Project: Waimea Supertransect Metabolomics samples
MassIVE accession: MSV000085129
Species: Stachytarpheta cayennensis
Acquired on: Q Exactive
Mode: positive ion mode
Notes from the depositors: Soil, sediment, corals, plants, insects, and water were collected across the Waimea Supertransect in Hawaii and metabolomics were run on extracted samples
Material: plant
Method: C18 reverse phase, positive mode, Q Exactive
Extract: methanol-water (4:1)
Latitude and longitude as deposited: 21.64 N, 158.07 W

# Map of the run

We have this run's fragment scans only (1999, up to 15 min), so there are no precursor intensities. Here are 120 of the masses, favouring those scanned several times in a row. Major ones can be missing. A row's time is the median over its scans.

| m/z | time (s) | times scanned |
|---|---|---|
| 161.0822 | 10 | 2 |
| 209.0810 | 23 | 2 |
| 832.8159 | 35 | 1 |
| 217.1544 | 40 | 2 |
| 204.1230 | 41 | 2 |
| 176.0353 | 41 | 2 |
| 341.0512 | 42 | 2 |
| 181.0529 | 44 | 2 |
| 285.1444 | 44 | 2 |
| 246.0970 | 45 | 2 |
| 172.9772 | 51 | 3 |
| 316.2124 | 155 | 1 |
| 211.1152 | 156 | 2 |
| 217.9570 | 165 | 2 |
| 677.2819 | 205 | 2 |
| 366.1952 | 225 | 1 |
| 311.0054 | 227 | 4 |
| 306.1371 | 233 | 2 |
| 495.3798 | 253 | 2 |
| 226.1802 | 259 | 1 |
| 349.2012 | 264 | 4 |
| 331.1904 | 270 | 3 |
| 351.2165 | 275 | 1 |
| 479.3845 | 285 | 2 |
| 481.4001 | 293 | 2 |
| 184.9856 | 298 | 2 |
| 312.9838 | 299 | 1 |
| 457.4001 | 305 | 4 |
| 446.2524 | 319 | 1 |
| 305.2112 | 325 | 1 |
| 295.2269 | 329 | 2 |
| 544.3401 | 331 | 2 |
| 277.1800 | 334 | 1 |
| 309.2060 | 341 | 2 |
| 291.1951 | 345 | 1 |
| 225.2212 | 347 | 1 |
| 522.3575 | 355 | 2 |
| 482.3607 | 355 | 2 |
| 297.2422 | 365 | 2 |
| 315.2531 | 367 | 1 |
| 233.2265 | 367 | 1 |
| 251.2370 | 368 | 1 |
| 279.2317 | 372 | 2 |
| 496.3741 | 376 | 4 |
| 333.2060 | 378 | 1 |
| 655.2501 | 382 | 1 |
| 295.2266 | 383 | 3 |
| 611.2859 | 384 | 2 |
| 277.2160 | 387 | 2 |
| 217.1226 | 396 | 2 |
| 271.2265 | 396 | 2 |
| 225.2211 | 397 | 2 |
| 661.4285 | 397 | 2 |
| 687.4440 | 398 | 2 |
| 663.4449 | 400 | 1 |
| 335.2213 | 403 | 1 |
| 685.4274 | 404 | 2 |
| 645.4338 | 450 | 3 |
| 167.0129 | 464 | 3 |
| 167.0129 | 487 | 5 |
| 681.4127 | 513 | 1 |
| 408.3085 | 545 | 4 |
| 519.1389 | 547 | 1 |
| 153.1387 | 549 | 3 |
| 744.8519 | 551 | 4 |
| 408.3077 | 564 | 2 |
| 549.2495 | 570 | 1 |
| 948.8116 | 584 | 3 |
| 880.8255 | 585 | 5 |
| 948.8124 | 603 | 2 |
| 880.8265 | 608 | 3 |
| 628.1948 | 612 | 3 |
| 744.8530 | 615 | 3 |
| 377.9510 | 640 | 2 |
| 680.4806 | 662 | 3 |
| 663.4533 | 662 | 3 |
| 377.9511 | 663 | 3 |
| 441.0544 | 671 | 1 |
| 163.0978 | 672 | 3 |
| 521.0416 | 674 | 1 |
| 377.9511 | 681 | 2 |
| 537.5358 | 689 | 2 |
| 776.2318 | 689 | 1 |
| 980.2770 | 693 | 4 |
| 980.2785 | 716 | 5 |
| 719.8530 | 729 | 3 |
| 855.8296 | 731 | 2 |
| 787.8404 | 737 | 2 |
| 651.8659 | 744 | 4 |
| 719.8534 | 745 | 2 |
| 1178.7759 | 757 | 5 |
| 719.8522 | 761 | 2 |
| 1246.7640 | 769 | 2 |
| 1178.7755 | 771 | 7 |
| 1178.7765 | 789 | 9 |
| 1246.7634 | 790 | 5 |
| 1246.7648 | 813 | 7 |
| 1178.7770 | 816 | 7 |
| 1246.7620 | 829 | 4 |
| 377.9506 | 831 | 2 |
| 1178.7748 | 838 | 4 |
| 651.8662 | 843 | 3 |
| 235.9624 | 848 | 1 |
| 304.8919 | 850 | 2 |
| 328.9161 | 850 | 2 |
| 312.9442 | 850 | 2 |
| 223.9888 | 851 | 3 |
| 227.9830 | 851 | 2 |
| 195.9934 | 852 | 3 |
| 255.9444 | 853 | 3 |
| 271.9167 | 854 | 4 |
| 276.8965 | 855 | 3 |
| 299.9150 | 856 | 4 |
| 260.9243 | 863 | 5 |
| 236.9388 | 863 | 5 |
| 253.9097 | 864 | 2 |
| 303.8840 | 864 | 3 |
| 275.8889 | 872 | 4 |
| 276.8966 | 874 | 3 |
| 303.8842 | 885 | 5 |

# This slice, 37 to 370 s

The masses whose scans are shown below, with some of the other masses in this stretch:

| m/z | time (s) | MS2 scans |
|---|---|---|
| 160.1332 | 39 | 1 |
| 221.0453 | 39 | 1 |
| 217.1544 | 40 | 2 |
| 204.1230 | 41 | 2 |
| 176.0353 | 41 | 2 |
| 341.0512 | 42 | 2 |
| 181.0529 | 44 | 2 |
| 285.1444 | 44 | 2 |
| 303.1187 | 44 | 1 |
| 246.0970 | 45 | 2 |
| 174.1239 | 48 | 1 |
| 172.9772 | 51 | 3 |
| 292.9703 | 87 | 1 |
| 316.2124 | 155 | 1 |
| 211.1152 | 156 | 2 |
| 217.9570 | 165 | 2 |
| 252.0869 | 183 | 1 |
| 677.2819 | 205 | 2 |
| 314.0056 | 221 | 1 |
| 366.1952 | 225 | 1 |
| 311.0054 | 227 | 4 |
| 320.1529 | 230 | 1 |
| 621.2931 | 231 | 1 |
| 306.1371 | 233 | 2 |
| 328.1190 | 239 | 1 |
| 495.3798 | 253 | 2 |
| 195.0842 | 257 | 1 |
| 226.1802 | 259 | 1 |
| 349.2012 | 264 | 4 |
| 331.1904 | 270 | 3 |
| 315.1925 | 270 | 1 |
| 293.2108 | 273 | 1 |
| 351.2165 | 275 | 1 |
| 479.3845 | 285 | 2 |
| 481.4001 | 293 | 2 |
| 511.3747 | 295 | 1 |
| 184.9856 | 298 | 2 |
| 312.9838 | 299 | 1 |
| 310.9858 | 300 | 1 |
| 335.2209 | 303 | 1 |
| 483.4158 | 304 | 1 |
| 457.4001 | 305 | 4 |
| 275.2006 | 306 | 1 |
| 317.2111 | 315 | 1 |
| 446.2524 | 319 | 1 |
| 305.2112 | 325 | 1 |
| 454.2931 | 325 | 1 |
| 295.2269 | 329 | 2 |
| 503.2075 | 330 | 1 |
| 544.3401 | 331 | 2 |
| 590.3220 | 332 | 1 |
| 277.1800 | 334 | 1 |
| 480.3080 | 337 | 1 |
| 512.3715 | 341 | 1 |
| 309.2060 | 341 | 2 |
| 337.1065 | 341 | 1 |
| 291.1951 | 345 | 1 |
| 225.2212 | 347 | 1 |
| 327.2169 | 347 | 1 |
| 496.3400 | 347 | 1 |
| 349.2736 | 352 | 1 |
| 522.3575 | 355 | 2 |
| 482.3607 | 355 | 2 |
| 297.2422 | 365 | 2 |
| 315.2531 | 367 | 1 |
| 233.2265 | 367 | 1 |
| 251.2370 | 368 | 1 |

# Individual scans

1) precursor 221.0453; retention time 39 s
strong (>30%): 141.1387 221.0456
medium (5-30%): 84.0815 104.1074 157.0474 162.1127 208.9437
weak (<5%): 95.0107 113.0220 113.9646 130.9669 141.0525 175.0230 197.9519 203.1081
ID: Not annotated.

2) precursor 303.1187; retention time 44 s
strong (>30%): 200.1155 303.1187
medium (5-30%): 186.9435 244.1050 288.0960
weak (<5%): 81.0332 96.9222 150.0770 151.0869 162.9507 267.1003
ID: Likely formula C12H18N2O7 ([M+H]+, ion C12H19N2O7+). Class: Carboxylic acids and derivatives.
Candidates for C12H18N2O7 [M+H]+, with the chance of each:
- Mycosporine-2-glycine, COC1=C(NCC(=O)O)CC(O)(CO)CC1=NCC(=O)O: 0.35
- CNC1=C(OC)C(=NC(C(=O)O)C(=O)O)CC(O)(CO)C1 (in silico): 0.05
- CCN=C1CC(O)(C(=O)O)C(O)C(NCC(=O)O)=C1OC (in silico): 0.03
- none of these: 0.57

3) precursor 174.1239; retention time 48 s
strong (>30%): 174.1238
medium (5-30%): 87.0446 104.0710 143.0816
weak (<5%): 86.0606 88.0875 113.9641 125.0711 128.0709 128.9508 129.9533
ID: Likely formula C7H15N3O2 ([M+H]+, ion C7H16N3O2+). Class: Carboxylic acids and derivatives.
Candidates for C7H15N3O2 [M+H]+, with the chance of each:
- CN=C(NC)NCCCC(=O)O (in silico): 0.23
- none of these: 0.77

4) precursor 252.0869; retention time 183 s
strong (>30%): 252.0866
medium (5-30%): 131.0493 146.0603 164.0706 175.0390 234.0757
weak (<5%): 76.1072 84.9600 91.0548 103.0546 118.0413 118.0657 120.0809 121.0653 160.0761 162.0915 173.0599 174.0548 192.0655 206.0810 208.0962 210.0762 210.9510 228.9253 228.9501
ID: Likely formula C12H13NO5 ([M+H]+, ion C12H14NO5+).
Candidates for C12H13NO5 [M+H]+, with the chance of each:
- 4-(2-acetamido-2-carboxyethyl)benzoic acid, CC(=O)NC(Cc1ccc(C(=O)O)cc1)C(=O)O: 0.23
- none of these: 0.77

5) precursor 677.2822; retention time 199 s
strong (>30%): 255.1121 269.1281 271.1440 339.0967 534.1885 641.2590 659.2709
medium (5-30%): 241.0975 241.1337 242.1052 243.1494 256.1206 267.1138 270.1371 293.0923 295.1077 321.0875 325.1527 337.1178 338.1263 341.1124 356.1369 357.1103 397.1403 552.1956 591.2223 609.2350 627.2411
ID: Formula only (level 4): C33H39F3N4O8, [M+H]+.

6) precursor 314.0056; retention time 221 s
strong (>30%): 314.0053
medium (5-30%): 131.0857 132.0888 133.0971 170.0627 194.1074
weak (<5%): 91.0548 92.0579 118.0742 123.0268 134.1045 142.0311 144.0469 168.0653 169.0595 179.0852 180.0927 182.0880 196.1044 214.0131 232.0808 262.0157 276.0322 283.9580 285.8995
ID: No confident match or formula.

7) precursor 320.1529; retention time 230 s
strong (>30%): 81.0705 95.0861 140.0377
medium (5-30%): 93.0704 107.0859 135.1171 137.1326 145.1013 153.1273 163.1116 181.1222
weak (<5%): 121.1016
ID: Composition C14H26NO5S+; not identified further.

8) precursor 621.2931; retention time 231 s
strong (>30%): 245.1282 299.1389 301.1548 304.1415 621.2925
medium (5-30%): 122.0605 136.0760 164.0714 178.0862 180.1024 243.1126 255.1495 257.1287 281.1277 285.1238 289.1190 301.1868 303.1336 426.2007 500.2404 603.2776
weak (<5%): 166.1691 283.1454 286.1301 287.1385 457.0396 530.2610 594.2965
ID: Likely formula C33H40N4O8 ([M+H]+, ion C33H41N4O8+). Class: Tetrapyrroles and derivatives.

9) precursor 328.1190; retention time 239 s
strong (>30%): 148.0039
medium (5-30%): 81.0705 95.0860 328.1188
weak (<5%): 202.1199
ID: Likely formula C13H23NO5S ([M+Na]+, ion C13H23NNaO5S+).

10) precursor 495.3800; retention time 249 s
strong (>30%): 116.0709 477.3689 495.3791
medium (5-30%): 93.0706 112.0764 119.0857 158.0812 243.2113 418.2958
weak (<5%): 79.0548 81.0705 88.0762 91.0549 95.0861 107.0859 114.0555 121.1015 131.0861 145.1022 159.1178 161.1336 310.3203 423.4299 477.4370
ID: Best ion formula, uncertain: C28H51N2O5+.

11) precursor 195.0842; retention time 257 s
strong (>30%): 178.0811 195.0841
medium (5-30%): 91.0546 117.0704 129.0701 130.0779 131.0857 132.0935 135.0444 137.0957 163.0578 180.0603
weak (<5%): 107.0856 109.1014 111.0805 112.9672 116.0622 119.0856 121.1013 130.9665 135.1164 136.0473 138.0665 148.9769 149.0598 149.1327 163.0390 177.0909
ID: Mass differences fit CH4O to 163.0578. Likely formula C11H14OS ([M+H]+, ion C11H15OS+).
Candidates for C11H14OS [M+H]+, with the chance of each:
- 1-but-2-en-2-yl-4-methylsulfinylbenzene, CC=C(C)c1ccc(S(C)=O)cc1: 0.04
- 1,2-dimethyl-4-(2-methylsulfinylethenyl)benzene, Cc1ccc(C=CS(C)=O)cc1C: 0.04
- 1,3-dimethyl-5-(2-methylsulfinylethenyl)benzene, Cc1cc(C)cc(C=CS(C)=O)c1: 0.03
- none of these: 0.89

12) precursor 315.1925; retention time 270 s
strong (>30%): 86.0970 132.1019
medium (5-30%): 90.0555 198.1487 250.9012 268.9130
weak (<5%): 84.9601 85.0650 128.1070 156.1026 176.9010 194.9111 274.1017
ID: Likely formula C15H26N2O5 ([M+H]+, ion C15H27N2O5+). Class: Carboxylic acids and derivatives.

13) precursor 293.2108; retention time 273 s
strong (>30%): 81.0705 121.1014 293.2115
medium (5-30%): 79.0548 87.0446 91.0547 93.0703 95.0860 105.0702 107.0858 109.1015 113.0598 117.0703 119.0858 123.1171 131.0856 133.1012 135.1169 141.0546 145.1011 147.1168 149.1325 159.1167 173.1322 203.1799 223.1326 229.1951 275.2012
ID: Mass differences fit H2O to 275.2012, CH2O2 + H2O to 229.1951. Tentatively the lipid FA 18:4;O (C18H28O3, [M+H]+).

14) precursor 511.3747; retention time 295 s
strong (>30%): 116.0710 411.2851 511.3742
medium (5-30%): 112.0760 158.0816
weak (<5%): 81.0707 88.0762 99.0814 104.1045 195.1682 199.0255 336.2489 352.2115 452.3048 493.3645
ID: Best ion formula, uncertain: C28H51N2O6+.

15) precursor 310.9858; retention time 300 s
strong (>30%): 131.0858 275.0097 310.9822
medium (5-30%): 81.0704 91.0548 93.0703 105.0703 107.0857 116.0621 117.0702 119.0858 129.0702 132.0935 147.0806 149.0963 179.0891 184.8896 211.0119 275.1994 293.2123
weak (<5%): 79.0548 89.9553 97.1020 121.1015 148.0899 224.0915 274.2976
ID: Mass differences fit HCl to 275.0097.

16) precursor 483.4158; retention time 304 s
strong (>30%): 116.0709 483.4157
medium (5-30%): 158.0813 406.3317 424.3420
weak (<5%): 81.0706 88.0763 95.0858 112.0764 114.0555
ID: Best ion formula, uncertain: C28H55N2O4+. Class: Carboxylic acids and derivatives.

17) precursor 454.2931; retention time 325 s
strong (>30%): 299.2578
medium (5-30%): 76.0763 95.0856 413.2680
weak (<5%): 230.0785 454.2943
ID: Likely formula C21H44NO7P ([M+H]+, ion C21H45NO7P+).

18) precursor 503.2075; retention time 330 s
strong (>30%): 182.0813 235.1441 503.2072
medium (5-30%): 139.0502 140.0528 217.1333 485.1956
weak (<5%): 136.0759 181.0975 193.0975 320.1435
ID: Not annotated.

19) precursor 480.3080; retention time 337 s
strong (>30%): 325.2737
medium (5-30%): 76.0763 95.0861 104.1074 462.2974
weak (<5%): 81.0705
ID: Likely formula C23H46NO7P ([M+H]+, ion C23H47NO7P+). Class: Glycerophospholipids.
Candidates for C23H46NO7P [M+H]+, with the chance of each:
- CCCCCCCC=CCCCCCCCC(=O)OCC(O)COP(=O)(O)OCCNC (in silico): 0.15
- CCCCCCC1CC1CCCCCCCC(=O)OCC(O)COP(=O)(O)OCCNC (in silico): 0.04
- none of these: 0.81

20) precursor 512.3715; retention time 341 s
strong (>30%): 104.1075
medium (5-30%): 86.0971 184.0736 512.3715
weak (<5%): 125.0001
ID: Composition C25H55NO7P+; not identified further. Class: Glycerophospholipids.

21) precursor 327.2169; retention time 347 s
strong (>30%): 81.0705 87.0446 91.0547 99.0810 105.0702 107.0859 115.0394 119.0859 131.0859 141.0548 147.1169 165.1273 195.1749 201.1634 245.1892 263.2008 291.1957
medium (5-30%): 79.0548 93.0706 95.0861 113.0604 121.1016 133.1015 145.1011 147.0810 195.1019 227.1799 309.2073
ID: Best ion formula, uncertain: C18H31O5+.

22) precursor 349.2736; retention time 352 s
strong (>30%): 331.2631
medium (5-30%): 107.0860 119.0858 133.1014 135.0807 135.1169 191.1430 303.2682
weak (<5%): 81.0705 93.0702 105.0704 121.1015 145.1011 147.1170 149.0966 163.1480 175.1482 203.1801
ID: Composition C22H37O3+; not identified further.

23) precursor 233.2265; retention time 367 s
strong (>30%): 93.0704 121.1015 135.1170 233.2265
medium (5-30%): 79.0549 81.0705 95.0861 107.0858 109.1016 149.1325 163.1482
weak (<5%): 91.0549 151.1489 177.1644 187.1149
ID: Composition C17H29+; not identified further.

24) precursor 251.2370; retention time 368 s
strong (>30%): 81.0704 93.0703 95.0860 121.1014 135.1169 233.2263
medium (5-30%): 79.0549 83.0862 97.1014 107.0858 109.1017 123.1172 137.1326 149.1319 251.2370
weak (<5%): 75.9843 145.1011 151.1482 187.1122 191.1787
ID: Composition C17H31O+; not identified further.

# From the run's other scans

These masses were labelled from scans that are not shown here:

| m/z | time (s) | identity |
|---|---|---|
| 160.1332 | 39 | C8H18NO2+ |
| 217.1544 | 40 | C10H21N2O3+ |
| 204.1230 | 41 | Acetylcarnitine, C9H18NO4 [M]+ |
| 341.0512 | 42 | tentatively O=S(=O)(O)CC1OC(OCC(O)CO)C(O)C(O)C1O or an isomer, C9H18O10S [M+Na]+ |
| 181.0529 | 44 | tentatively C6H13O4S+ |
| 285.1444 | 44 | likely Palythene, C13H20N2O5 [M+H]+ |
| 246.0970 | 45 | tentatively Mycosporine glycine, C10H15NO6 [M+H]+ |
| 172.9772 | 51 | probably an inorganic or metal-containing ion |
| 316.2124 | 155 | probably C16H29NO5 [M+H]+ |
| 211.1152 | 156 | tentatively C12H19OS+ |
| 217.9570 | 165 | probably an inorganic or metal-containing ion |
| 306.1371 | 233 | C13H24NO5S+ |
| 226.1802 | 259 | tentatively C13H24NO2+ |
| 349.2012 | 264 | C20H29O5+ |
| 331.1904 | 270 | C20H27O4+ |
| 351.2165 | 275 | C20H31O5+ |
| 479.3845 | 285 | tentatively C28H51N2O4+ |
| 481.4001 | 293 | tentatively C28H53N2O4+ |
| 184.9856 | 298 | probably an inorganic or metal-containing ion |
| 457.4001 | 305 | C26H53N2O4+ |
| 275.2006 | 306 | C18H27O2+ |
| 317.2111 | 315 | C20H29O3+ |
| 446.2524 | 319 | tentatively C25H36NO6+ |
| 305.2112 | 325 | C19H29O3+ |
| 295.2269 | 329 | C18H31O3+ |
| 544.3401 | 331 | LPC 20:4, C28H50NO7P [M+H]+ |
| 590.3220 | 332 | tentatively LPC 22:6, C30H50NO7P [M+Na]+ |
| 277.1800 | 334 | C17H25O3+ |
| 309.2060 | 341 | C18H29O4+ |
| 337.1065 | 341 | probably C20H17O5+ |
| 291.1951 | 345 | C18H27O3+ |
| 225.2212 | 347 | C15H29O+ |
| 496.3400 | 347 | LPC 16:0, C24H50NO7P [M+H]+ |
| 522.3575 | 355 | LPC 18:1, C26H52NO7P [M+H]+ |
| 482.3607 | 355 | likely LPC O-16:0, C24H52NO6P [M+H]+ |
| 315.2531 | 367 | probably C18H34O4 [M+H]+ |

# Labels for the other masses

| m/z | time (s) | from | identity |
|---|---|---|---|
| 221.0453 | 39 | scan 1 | unknown |
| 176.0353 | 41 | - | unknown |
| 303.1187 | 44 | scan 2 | probably C12H18N2O7 [M+H]+ |
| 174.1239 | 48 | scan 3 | probably C7H15N3O2 [M+H]+ |
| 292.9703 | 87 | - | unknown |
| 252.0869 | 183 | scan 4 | probably C12H13NO5 [M+H]+ |
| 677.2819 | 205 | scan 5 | probably C33H39F3N4O8 [M+H]+ |
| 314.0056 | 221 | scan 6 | unknown |
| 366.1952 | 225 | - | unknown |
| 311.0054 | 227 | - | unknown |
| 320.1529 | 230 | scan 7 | C14H26NO5S+ |
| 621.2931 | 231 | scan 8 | probably C33H40N4O8 [M+H]+ |
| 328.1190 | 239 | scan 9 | probably C13H23NO5S [M+Na]+ |
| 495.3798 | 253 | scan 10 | tentatively C28H51N2O5+ |
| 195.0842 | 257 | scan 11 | probably C11H14OS [M+H]+ |
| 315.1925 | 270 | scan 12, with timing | probably C15H26N2O5 [M+H]+, though it may just be [M+Na]+ of the molecule that gives 293.2108 (tentatively FA 18:4;O) |
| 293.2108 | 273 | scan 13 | tentatively FA 18:4;O, C18H28O3 [M+H]+ |
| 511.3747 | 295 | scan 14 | tentatively C28H51N2O6+ |
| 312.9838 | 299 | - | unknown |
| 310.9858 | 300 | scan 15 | unknown |
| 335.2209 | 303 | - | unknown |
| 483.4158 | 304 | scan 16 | tentatively C28H55N2O4+ |
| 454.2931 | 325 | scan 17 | probably C21H44NO7P [M+H]+ |
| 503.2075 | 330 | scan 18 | unknown |
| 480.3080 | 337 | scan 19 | probably C23H46NO7P [M+H]+ |
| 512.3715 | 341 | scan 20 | C25H55NO7P+ |
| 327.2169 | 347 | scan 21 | tentatively C18H31O5+ |
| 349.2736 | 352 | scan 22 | C22H37O3+ |
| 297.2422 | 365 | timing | probably [M+H-H2O]+ of the molecule that gives 315.2531 (C18H34O4) |
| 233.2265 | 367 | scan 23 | C17H29+ |
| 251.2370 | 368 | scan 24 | C17H31O+ |

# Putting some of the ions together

- At 367 s, 2 masses probably come from one molecule, C18H34O4: 315.2531 [M+H]+ and 297.2422 [M+H-H2O]+.